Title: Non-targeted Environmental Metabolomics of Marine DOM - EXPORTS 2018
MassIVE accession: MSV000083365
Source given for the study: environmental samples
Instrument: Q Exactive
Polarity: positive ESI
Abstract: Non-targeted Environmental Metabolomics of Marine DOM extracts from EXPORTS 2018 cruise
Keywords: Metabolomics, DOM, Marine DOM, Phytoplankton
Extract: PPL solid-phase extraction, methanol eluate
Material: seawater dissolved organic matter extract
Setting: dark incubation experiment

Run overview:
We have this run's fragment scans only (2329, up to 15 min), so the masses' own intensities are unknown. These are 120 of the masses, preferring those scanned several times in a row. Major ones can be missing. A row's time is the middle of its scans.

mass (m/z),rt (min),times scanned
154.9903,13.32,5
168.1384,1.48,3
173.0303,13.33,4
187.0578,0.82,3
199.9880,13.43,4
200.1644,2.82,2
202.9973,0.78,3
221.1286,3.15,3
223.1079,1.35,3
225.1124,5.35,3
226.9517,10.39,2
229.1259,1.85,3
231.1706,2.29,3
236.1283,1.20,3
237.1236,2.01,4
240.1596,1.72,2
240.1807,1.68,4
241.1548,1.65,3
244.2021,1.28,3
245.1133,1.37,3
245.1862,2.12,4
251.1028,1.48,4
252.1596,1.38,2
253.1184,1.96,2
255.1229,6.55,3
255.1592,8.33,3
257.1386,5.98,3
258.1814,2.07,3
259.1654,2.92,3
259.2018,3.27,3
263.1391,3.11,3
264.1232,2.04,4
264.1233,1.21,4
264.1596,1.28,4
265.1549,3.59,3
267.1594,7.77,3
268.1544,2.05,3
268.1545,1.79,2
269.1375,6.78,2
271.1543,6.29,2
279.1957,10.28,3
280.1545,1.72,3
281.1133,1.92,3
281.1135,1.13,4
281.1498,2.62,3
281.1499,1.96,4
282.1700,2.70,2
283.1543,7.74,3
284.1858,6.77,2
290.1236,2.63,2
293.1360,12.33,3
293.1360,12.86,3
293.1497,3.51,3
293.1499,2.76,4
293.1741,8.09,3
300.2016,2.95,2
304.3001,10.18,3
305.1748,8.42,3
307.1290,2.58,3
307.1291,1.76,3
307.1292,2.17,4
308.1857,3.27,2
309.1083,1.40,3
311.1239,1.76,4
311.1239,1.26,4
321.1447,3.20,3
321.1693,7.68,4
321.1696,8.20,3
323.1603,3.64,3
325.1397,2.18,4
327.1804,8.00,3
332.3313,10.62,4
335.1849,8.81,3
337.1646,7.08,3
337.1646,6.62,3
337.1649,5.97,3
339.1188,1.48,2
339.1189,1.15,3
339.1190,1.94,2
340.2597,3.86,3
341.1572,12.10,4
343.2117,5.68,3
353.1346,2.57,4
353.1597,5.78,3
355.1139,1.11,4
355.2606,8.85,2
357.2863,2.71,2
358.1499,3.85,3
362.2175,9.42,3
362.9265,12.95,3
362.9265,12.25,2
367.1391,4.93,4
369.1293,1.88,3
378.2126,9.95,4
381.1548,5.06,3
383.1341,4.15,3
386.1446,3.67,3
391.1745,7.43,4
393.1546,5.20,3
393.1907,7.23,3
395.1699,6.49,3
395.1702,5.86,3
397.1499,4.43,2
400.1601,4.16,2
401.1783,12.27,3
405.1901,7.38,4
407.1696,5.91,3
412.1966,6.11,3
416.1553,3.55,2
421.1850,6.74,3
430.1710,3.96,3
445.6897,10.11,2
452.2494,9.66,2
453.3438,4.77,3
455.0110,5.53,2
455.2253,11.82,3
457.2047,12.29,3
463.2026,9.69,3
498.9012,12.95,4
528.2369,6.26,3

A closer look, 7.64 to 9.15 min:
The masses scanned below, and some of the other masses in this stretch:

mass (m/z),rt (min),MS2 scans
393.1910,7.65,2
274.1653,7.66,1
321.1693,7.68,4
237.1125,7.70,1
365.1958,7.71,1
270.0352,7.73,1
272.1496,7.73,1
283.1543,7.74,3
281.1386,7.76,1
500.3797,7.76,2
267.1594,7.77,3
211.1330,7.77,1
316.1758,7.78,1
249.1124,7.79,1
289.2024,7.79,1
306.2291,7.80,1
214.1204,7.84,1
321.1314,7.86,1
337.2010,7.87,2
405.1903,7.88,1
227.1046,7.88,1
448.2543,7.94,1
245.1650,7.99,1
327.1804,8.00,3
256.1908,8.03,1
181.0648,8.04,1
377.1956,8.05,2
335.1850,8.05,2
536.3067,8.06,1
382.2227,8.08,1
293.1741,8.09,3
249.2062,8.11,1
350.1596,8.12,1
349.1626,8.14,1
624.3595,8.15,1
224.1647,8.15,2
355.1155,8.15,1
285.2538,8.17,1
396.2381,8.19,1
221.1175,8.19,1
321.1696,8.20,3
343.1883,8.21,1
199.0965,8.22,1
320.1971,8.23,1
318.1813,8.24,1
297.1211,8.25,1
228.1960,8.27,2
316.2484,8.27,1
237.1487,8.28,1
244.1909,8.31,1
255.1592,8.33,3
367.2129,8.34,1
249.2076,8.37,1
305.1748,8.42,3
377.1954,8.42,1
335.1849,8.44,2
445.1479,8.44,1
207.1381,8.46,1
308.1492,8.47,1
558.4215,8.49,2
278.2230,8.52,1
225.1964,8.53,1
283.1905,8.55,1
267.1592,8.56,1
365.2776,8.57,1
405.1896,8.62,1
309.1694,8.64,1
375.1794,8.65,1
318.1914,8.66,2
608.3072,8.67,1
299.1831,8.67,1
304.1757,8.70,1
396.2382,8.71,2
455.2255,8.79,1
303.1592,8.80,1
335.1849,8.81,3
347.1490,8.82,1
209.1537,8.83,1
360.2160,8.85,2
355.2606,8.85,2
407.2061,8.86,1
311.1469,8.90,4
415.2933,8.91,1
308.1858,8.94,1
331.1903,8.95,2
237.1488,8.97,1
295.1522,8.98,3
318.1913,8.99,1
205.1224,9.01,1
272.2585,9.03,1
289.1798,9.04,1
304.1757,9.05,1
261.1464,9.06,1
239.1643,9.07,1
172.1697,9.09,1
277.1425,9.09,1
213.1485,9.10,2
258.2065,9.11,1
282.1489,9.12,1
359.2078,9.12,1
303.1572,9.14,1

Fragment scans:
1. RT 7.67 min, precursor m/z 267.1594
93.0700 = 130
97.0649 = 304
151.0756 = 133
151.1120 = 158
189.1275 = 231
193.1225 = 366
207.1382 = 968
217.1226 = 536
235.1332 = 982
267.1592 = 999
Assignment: Composition C15H23O4+; not identified further.
Peak assignments: 93.0700 C7H9+; 97.0649 C6H9O+; 151.0756 C9H11O2+; 151.1120 C10H15O+; 189.1275 C13H17O+ (C2H6O3 lost); 193.1225 C12H17O2+ (C3H6O2 lost); 207.1382 C13H19O2+ (C2H4O2 lost); 217.1226 C14H17O2+; 235.1332 C14H19O3+ (CH4O lost); 267.1592 C15H23O4+ (precursor)

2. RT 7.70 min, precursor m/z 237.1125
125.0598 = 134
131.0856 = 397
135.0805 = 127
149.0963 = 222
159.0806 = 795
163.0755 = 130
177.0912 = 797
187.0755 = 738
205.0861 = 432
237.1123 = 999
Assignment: Composition C13H17O4+; not identified further.
Peak assignments: 125.0598 C7H9O2+; 131.0856 C10H11+; 135.0805 C9H11O+; 149.0963 C10H13O+ (C3H4O3 lost); 159.0806 C11H11O+ (C2H6O3 lost); 163.0755 C10H11O2+ (C3H6O2 lost); 177.0912 C11H13O2+ (C2H4O2 lost); 187.0755 C12H11O2+; 205.0861 C12H13O3+ (CH4O lost); 237.1123 C13H17O4+ (precursor)

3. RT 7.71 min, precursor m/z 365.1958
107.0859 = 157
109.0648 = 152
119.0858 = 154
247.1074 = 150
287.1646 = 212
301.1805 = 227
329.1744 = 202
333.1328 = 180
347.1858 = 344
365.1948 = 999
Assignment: Composition C20H29O6+; not identified further.
Peak assignments: 107.0859 C8H11+; 109.0648 C7H9O+; 119.0858 C9H11+; 287.1646 C18H23O3+ (C2H6O3 lost); 301.1805 C19H25O3+ (CH2O2 + H2O lost); 329.1744 C20H25O4+ (2 H2O lost); 347.1858 C20H27O5+ (H2O lost); 365.1948 C20H29O6+ (precursor)

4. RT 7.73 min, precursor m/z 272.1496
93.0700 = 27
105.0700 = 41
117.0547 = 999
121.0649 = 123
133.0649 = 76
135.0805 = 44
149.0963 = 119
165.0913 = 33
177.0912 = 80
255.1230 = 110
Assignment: Ion C13H22NO5+, likely [M+NH4]+ of C13H18O5; structure open.
Peak assignments: 105.0700 C8H9+; 117.0547 C5H9O3+; 121.0649 C8H9O+; 133.0649 C9H9O+; 135.0805 C9H11O+; 149.0963 C10H13O+; 177.0912 C11H13O2+; 255.1230 C13H19O5+ (NH3 lost)

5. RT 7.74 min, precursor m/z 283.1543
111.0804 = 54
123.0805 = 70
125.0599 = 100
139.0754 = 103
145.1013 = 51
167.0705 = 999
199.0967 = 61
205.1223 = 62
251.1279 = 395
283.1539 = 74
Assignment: Composition C15H23O5+; not identified further.
Peak assignments: 111.0804 C7H11O+; 125.0599 C7H9O2+; 139.0754 C8H11O2+; 145.1013 C11H13+; 167.0705 C9H11O3+; 199.0967 C10H15O4+ (C5H8O lost); 205.1223 C13H17O2+ (C2H6O3 lost); 251.1279 C14H19O4+ (CH4O lost); 283.1539 C15H23O5+ (precursor)

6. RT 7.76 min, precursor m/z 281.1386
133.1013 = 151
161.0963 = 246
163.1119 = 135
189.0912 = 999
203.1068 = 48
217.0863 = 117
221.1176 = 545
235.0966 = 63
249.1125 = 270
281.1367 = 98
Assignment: Composition C15H21O5+; not identified further.
Peak assignments: 133.1013 C10H13+; 161.0963 C11H13O+; 163.1119 C11H15O+; 189.0912 C12H13O2+ (C3H8O3 lost); 203.1068 C13H15O2+ (C2H6O3 lost); 217.0863 C13H13O3+; 221.1176 C13H17O3+ (C2H4O2 lost); 235.0966 C13H15O4+ (C2H6O lost); 249.1125 C14H17O4+ (CH4O lost); 281.1367 C15H21O5+ (precursor)

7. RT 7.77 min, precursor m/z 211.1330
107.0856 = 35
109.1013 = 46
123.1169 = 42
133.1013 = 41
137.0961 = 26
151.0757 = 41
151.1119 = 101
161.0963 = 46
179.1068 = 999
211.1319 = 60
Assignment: Composition C12H19O3+; not identified further.
Peak assignments: 109.1013 C8H13+; 123.1169 C9H15+ (C3H4O3 lost); 133.1013 C10H13+ (C2H6O3 lost); 151.0757 C9H11O2+ (C3H8O lost); 151.1119 C10H15O+ (C2H4O2 lost); 161.0963 C11H13O+; 179.1068 C11H15O2+ (CH4O lost); 211.1319 C12H19O3+ (precursor)

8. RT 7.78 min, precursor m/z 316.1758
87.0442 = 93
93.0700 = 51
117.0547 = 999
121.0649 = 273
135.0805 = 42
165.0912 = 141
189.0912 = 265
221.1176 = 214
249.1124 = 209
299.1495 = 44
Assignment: Ion C15H26NO6+, likely [M+NH4]+ of C15H22O6; structure open.
Peak assignments: 87.0442 C4H7O2+; 93.0700 C7H9+; 117.0547 C5H9O3+; 121.0649 C8H9O+; 135.0805 C9H11O+; 165.0912 C10H13O2+; 189.0912 C12H13O2+; 221.1176 C13H17O3+; 249.1124 C14H17O4+; 299.1495 C15H23O6+ (NH3 lost)
Possible structures for C15H22O6 [M+NH4]+ (probability): methyl 2-[2-[2-(2-phenoxyethoxy)ethoxy]ethoxy]acetate, COC(=O)COCCOCCOCCOc1ccccc1, p=0.43; other, p=0.57

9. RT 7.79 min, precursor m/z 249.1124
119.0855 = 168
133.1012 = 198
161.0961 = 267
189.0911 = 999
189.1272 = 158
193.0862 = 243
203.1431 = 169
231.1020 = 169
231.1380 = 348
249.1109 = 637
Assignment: Composition C14H17O4+; not identified further.
Peak assignments: 119.0855 C9H11+; 133.1012 C10H13+; 161.0961 C11H13O+ (C3H4O3 lost); 189.0911 C12H13O2+ (C2H4O2 lost); 193.0862 C11H13O3+ (C3H4O lost); 231.1020 C14H15O3+ (H2O lost); 249.1109 C14H17O4+ (precursor)

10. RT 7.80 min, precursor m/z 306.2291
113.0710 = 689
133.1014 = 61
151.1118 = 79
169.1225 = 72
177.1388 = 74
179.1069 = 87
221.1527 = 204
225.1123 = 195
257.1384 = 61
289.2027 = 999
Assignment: Ion formula probably C16H28N5O+.
Peak assignments: 113.0710 C5H9N2O+; 133.1014 C10H13+; 151.1118 C10H15O+; 177.1388 C11H17N2+; 221.1527 C12H19N3O+•; 289.2027 C16H25N4O+ (NH3 lost)

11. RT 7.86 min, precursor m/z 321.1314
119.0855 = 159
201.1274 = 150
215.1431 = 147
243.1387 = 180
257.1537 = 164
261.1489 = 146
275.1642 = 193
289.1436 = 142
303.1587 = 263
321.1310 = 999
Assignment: Comes out with scan 8, and together they fit one molecule, C15H22O6, as [M+NH4]+ there and [M+Na]+ here. The ion is then C15H22NaO6+.
Peak assignments: 119.0855 C9H11+; 201.1274 C14H17O+; 321.1310 C15H22NaO6+ (precursor)

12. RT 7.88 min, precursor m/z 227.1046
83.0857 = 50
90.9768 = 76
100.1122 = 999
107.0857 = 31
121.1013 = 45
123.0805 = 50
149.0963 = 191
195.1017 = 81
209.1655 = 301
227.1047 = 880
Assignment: Composition C13H16NaO2+; not identified further. Another ion of the same compound would help confirm this.

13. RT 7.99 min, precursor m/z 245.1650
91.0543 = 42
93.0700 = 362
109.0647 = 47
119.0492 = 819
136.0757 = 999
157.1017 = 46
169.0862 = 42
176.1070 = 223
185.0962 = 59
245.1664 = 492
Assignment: Composition C15H21N2O+; not identified further.
Peak assignments: 91.0543 C7H7+; 93.0700 C7H9+; 109.0647 C7H9O+; 119.0492 C8H7O+; 136.0757 C8H10NO+; 157.1017 C12H13+ (C3H8N2O lost); 176.1070 C11H14NO+ (C4H7N lost); 185.0962 C13H13O+ (C2H8N2 lost); 245.1664 C15H21N2O+ (precursor)

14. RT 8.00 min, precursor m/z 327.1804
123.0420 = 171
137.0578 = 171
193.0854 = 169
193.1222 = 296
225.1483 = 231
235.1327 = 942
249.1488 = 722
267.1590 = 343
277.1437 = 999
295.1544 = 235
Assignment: Ion C17H27O6+, likely [M+H]+ of C17H26O6; structure open.
Peak assignments: 193.0854 C11H13O3+; 193.1222 C12H17O2+; 225.1483 C13H21O3+; 235.1327 C14H19O3+ (C3H8O3 lost); 249.1488 C15H21O3+ (C2H6O3 lost); 267.1590 C15H23O4+ (C2H4O2 lost); 277.1437 C16H21O4+; 295.1544 C16H23O5+ (CH4O lost)

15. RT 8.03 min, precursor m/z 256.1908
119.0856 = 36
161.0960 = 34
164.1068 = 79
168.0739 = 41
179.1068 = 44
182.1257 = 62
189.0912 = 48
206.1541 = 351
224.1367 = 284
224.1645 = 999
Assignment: Composition C14H26NO3+; not identified further.
Peak assignments: 179.1068 C11H15O2+; 206.1541 C13H20NO+; 224.1645 C13H22NO2+ (CH4O lost)

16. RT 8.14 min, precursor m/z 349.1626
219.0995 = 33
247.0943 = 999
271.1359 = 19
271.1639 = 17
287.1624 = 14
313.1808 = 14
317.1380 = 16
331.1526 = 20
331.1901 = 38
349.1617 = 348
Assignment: Ion C17H26NaO6+, likely [M+Na]+ of C17H26O6; structure open.
Peak assignments: 247.0943 C12H16NaO4+; 349.1617 C17H26NaO6+ (precursor)

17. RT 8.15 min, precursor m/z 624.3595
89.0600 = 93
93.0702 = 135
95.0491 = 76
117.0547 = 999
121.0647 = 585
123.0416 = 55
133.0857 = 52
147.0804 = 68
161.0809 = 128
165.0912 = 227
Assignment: Ion C29H54NO13+, likely [M+NH4]+ of C29H50O13; structure open.
Peak assignments: 89.0600 C4H9O2+; 93.0702 C7H9+; 95.0491 C6H7O+; 117.0547 C5H9O3+; 121.0647 C8H9O+; 133.0857 C6H13O3+; 147.0804 C10H11O+; 161.0809 C7H13O4+; 165.0912 C10H13O2+
Possible structures for C29H50O13 [M+NH4]+ (probability): COC(=O)COCCOCCOCCOCCOCCOCCOCCOCCOCCOCCOc1ccccc1, p=0.47; O=C(O)CCOCCOCCOCCOCCOCCOCCOCCOCCOCCOCCOc1ccccc1, p=0.12; other, p=0.41

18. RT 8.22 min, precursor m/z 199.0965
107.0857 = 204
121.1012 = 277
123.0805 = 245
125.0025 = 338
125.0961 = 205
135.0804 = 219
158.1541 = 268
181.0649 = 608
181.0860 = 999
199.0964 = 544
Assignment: Ion C10H15O4+, likely [M+H]+ of C10H14O4; structure open.
Peak assignments: 107.0857 C8H11+ (C2H4O4 lost); 121.1012 C9H13+ (CH2O4 lost); 125.0961 C8H13O+ (C2H2O3 lost); 135.0804 C9H11O+ (CH2O2 + H2O lost); 181.0860 C10H13O3+ (H2O lost); 199.0964 C10H15O4+ (precursor)

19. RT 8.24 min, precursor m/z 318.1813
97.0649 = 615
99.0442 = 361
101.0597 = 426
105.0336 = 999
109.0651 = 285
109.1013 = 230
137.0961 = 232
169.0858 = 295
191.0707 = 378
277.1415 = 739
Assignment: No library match. Candidate ion formulas, none certain: C17H24N3O3+ 0.86. The first would be C17H23N3O3 as [M+H]+. If C17H24N3O3+: peaks explained: 191.0707 C11H11O3+, 169.0858 C9H13O3+, 137.0961 C9H13O+, 109.1013 C8H13+, 109.0651 C7H9O+, 105.0336 C7H5O+, 101.0597 C5H9O2+, 99.0442 C5H7O2+, 97.0649 C6H9O+.

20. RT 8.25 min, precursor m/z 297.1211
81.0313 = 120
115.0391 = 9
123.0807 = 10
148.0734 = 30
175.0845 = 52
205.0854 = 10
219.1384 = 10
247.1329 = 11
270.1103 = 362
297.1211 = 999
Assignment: Ion C15H18N2NaO3+, likely [M+Na]+ of C15H18N2O3; structure open.
Peak assignments: 81.0313 C3H6NaO+; 148.0734 C7H11NNaO+; 175.0845 C8H12N2NaO+; 270.1103 C14H17NNaO3+ (HCN lost); 297.1211 C15H18N2NaO3+ (precursor)

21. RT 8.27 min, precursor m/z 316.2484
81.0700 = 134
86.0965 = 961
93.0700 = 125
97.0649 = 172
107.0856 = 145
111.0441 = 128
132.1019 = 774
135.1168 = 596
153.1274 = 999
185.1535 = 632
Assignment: Ion formula probably C17H34NO4+.
Peak assignments: 81.0700 C6H9+; 86.0965 C5H12N+; 93.0700 C7H9+; 97.0649 C6H9O+; 107.0856 C8H11+; 111.0441 C6H7O2+; 132.1019 C6H14NO2+; 135.1168 C10H15+; 153.1274 C10H17O+; 185.1535 C11H21O2+

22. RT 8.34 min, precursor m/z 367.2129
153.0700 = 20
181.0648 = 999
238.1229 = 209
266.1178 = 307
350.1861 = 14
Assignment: Formula C21H26N4O2 ([M+H]+), rings plus double bonds: 11. No structure assigned.
Peak assignments: 181.0648 C13H9O+; 238.1229 C16H16NO+; 266.1178 C17H16NO2+

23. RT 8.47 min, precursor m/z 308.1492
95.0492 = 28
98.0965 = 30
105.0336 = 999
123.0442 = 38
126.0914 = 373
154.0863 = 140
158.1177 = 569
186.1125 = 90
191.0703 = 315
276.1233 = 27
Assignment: Composition C16H22NO5+; not identified further.
Peak assignments: 105.0336 C7H5O+; 126.0914 C7H12NO+; 154.0863 C8H12NO2+; 158.1177 C8H16NO2+; 186.1125 C9H16NO3+; 191.0703 C11H11O3+

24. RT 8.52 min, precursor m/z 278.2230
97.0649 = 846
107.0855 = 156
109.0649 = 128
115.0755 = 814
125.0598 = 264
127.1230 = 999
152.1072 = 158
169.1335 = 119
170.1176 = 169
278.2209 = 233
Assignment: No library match. No formula scored well. Low-mass fragments fit 169.1335 C9H17N2O+, 152.1072 C9H14NO+, 127.1230 C7H15N2+, 109.0649 C7H9O+, 107.0855 C8H11+, 97.0649 C6H9O+.

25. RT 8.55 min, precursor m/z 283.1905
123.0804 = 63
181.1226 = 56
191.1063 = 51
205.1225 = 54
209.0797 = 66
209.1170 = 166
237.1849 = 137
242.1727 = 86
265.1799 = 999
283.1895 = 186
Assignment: Ion C16H27O4+, likely [M+H]+ of C16H26O4; structure open.
Peak assignments: 181.1226 C11H17O2+; 205.1225 C13H17O2+; 209.1170 C12H17O3+ (C4H10O lost); 237.1849 C15H25O2+ (CH2O2 lost); 265.1799 C16H25O3+ (H2O lost); 283.1895 C16H27O4+ (precursor)

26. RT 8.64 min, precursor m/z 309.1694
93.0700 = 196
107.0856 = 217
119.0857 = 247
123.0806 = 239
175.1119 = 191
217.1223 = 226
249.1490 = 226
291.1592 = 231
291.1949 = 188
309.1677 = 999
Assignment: Composition C17H25O5+; not identified further.
Peak assignments: 93.0700 C7H9+; 107.0856 C8H11+; 119.0857 C9H11+; 175.1119 C12H15O+; 217.1223 C14H17O2+ (C3H8O3 lost); 249.1490 C15H21O3+ (C2H4O2 lost); 291.1592 C17H23O4+ (H2O lost); 309.1677 C17H25O5+ (precursor)

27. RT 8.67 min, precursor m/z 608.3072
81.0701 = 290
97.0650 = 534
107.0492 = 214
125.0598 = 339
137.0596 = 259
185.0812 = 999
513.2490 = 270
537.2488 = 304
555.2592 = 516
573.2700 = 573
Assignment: Ion formula probably C31H46NO11+.
Peak assignments: 81.0701 C6H9+; 97.0650 C6H9O+; 107.0492 C7H7O+; 125.0598 C7H9O2+; 137.0596 C8H9O2+; 185.0812 C9H13O4+; 513.2490 C29H37O8+; 537.2488 C31H37O8+; 555.2592 C31H39O9+ (2 H2O + NH3 lost); 573.2700 C31H41O10+ (H2O + NH3 lost)
Possible structures for C31H42O11 [M+NH4]+ (probability): CC(=O)OC(C1CC(C)C(=O)O1)C(C)C1C2C3(O)OC4(CCC12C)C(CCC1C(C)(C)OC2CC(=O)OC21C4O)C3=O, p=0.14; other, p=0.86

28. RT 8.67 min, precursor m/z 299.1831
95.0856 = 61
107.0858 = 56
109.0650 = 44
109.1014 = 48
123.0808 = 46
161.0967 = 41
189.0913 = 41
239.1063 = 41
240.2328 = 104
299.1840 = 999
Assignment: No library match. No formula scored well. Low-mass fragments fit 109.1014 C8H13+, 107.0858 C8H11+, 95.0856 C7H11+.

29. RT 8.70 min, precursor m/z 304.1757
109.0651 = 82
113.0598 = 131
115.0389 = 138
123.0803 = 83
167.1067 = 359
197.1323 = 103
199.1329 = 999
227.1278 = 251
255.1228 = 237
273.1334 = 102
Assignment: Composition C14H26NO6+; not identified further.
Peak assignments: 109.0651 C7H9O+; 113.0598 C6H9O2+; 115.0389 C5H7O3+; 167.1067 C10H15O2+; 199.1329 C11H19O3+; 227.1278 C12H19O4+ (C2H7NO2 lost); 255.1228 C13H19O5+; 273.1334 C13H21O6+ (CH5N lost)

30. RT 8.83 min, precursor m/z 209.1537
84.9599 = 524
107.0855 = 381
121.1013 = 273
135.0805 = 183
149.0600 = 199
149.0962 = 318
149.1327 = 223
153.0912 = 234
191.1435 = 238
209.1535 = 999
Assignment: Composition C13H21O2+; not identified further.
Peak assignments: 107.0855 C8H11+; 121.1013 C9H13+ (C4H8O2 lost); 135.0805 C9H11O+ (C4H10O lost); 149.0962 C10H13O+ (C3H8O lost); 149.1327 C11H17+ (C2H4O2 lost); 153.0912 C9H13O2+ (C4H8 lost); 191.1435 C13H19O+ (H2O lost); 209.1535 C13H21O2+ (precursor)

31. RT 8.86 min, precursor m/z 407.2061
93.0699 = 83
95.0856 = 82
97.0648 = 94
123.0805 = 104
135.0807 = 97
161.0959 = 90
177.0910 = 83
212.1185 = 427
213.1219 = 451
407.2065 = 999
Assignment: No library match. No formula scored well. Low-mass fragments fit 135.0807 C9H11O+, 97.0648 C6H9O+, 95.0856 C7H11+, 93.0699 C7H9+.

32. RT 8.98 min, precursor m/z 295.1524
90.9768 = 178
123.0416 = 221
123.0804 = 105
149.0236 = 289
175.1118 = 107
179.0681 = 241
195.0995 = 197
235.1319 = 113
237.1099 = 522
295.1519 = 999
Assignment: Ion formula probably C14H24NaO5+.
Peak assignments: 123.0416 C5H8NaO2+; 175.1118 C12H15O+; 179.0681 C8H12NaO3+; 195.0995 C9H16NaO3+; 237.1099 C11H18NaO4+ (C3H6O lost); 295.1519 C14H24NaO5+ (precursor)

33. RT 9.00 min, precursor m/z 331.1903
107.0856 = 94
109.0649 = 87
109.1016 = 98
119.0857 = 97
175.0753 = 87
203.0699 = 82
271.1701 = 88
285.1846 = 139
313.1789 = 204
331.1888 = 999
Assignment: Composition C20H27O4+; not identified further.
Peak assignments: 107.0856 C8H11+; 109.0649 C7H9O+; 109.1016 C8H13+; 119.0857 C9H11+; 175.0753 C11H11O2+; 203.0699 C12H11O3+; 271.1701 C18H23O2+ (C2H4O2 lost); 285.1846 C19H25O2+ (CH2O2 lost); 331.1888 C20H27O4+ (precursor)

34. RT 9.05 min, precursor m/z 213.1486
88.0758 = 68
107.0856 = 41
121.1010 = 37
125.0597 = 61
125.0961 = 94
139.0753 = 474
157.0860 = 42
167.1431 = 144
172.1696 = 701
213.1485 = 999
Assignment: Ion C12H21O3+, likely [M+H]+ of C12H20O3; structure open.
Peak assignments: 107.0856 C8H11+; 121.1010 C9H13+ (C3H8O3 lost); 125.0597 C7H9O2+ (C5H12O lost); 125.0961 C8H13O+ (C4H8O2 lost); 139.0753 C8H11O2+ (C4H10O lost); 157.0860 C8H13O3+ (C4H8 lost); 167.1431 C11H19O+ (CH2O2 lost); 213.1485 C12H21O3+ (precursor)

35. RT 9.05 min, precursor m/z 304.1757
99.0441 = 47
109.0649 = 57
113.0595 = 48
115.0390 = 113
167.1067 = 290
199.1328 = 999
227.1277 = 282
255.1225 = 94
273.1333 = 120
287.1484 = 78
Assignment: Ion C14H26NO6+, likely [M+NH4]+ of C14H22O6; structure open.
Peak assignments: 99.0441 C5H7O2+; 109.0649 C7H9O+; 113.0595 C6H9O2+; 115.0390 C5H7O3+; 167.1067 C10H15O2+; 199.1328 C11H19O3+; 227.1277 C12H19O4+ (C2H7NO2 lost); 255.1225 C13H19O5+; 273.1333 C13H21O6+ (CH5N lost); 287.1484 C14H23O6+ (NH3 lost)

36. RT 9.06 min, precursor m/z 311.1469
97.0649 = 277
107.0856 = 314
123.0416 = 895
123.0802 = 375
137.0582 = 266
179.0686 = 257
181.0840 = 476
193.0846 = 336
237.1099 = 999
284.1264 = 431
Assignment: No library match. No formula scored well. Low-mass fragments fit 107.0856 C8H11+, 97.0649 C6H9O+.

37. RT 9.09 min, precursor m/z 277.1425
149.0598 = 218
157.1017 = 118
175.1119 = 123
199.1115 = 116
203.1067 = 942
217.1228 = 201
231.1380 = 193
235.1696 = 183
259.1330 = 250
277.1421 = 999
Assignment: Composition C16H21O4+; not identified further.
Peak assignments: 149.0598 C9H9O2+; 157.1017 C12H13+; 175.1119 C12H15O+; 199.1115 C14H15O+ (C2H6O3 lost); 203.1067 C13H15O2+ (C3H6O2 lost); 217.1228 C14H17O2+ (C2H4O2 lost); 231.1380 C15H19O2+ (CH2O2 lost); 259.1330 C16H19O3+ (H2O lost); 277.1421 C16H21O4+ (precursor)

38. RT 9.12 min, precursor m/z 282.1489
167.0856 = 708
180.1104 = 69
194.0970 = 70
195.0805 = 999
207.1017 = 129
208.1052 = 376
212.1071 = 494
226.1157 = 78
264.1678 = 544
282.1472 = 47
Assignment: Ion C18H20NO2+, likely [M+H]+ of C18H19NO2; structure open. A better scan would help confirm this.
Peak assignments: 167.0856 C13H11+; 194.0970 C14H12N+ (C4H8O2 lost); 195.0805 C14H11O+ (C4H9NO lost); 212.1071 C14H14NO+ (C4H6O lost); 282.1472 C18H20NO2+ (precursor)
Possible structures for C18H19NO2 [M+H]+ (probability): CCCC(=O)NC(C(=O)c1ccccc1)c1ccccc1 (in silico), p=0.06; 2-methyl-N-(2-oxo-1,2-diphenylethyl)propanamide, CC(C)C(=O)NC(C(=O)c1ccccc1)c1ccccc1, p=0.04; other, p=0.90

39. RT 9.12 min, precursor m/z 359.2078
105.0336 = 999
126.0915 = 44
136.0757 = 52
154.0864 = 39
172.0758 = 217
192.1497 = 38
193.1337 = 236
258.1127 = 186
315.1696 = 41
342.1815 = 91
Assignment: Ion formula probably C19H27N4O3+.
Peak assignments: 105.0336 C7H5O+; 126.0915 C7H12NO+; 136.0757 C8H10NO+; 172.0758 C11H10NO+; 193.1337 C11H17N2O+; 258.1127 C15H16NO3+; 315.1696 C18H23N2O3+ (CH4N2 lost); 342.1815 C19H24N3O3+ (NH3 lost)

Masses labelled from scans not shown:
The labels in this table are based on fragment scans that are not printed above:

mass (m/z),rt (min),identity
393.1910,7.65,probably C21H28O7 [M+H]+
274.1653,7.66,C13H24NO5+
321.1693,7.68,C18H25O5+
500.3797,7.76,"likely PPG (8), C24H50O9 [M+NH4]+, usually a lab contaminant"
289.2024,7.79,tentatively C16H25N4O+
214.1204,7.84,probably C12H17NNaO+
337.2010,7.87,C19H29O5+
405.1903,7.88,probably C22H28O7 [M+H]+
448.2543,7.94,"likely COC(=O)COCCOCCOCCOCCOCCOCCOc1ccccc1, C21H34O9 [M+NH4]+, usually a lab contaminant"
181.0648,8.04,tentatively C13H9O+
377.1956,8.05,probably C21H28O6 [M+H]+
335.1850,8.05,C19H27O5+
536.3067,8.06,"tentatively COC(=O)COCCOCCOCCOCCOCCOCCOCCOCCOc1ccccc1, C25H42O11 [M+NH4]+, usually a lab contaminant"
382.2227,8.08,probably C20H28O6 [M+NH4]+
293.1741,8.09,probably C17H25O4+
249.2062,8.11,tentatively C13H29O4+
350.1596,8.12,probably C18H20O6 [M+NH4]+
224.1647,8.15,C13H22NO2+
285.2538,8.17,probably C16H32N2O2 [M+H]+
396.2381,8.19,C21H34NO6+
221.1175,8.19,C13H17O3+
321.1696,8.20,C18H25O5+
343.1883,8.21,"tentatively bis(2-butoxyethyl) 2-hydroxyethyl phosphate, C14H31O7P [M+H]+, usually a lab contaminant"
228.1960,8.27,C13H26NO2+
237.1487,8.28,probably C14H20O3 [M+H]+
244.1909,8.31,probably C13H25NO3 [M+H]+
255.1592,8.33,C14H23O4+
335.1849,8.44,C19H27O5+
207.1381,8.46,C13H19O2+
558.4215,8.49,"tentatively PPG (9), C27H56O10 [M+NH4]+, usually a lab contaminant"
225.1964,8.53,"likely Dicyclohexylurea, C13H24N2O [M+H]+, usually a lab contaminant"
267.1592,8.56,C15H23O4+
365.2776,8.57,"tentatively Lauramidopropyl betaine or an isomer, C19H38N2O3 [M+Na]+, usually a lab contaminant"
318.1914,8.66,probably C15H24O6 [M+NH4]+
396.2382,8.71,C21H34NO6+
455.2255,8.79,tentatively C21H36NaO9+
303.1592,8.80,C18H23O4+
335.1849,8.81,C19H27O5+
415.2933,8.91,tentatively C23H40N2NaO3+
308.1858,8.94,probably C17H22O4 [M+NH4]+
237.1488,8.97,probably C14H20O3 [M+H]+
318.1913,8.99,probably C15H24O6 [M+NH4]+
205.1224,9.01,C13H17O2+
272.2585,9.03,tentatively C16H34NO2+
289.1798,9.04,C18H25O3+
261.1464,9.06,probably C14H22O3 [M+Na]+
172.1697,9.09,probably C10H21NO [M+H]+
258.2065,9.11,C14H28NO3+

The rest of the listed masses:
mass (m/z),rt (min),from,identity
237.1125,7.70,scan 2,C13H17O4+
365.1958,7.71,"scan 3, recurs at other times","C20H29O6+ (perhaps background, or a peak's tail)"
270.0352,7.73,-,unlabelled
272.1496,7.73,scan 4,"probably C13H18O5 [M+NH4]+, in a PEG-type series, so probably a contaminant"
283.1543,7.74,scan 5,C15H23O5+
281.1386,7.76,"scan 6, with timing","probably [M+H-H2O]+ of the molecule that gives 316.1758 (C15H22O6), in a PEG-type series, so probably a contaminant"
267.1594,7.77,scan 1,C15H23O4+
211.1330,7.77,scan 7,C12H19O3+
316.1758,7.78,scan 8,"probably C15H22O6 [M+NH4]+, in a PEG-type series, so probably a contaminant"
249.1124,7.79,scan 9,C14H17O4+
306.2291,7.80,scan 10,tentatively C16H28N5O+
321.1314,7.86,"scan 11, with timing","probably [M+Na]+ of the molecule that gives 316.1758 (C15H22O6), in a PEG-type series, so probably a contaminant"
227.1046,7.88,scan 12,probably C13H16NaO2+
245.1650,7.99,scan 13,C15H21N2O+
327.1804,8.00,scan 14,probably C17H26O6 [M+H]+
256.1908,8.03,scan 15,C14H26NO3+
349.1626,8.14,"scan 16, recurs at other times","probably C17H26O6 [M+Na]+ (perhaps background, or a peak's tail)"
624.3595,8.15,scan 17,"probably C29H50O13 [M+NH4]+, in a PEG-type series, so probably a contaminant"
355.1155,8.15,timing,probably [M+Na]+ of the molecule that gives 350.1596 (C18H20O6)
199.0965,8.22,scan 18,probably C10H14O4 [M+H]+
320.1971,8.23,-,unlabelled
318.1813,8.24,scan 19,unlabelled
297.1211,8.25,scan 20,probably C15H18N2O3 [M+Na]+
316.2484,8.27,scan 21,tentatively C17H34NO4+
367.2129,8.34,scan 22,probably C21H26N4O2 [M+H]+
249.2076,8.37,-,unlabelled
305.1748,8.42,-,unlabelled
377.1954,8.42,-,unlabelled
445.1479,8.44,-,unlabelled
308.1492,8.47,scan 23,C16H22NO5+
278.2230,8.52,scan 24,unlabelled
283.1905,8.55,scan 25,probably C16H26O4 [M+H]+
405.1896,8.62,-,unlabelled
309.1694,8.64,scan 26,C17H25O5+
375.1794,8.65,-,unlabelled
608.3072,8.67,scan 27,tentatively C31H46NO11+
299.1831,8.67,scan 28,unlabelled
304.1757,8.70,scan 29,C14H26NO6+
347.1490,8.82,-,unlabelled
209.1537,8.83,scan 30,C13H21O2+
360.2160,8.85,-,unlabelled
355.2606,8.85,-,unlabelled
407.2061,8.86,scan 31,unlabelled
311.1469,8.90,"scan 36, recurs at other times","unlabelled (perhaps background, or a peak's tail)"
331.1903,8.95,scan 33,C20H27O4+
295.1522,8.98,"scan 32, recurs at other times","tentatively C14H24NaO5+ (perhaps background, or a peak's tail)"
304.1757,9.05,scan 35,probably C14H22O6 [M+NH4]+
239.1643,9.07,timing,probably [M+H]+ of the molecule that gives 261.1464 (C14H22O3)
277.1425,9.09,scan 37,C16H21O4+
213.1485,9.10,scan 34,probably C12H20O3 [M+H]+
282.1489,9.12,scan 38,probably C18H19NO2 [M+H]+
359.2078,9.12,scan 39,tentatively C19H27N4O3+
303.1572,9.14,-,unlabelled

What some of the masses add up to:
- At 7.78 min, 3 masses probably come from one molecule, C15H22O6, in a PEG-type series, so probably a contaminant: 316.1758 [M+NH4]+, 321.1314 [M+Na]+ and 281.1386 [M+H-H2O]+.
- At 8.12 min, 2 masses probably come from one molecule, C18H20O6: 350.1596 [M+NH4]+ and 355.1155 [M+Na]+.
- At 9.06 min, 2 masses probably come from one molecule, C14H22O3: 261.1464 [M+Na]+ and 239.1643 [M+H]+.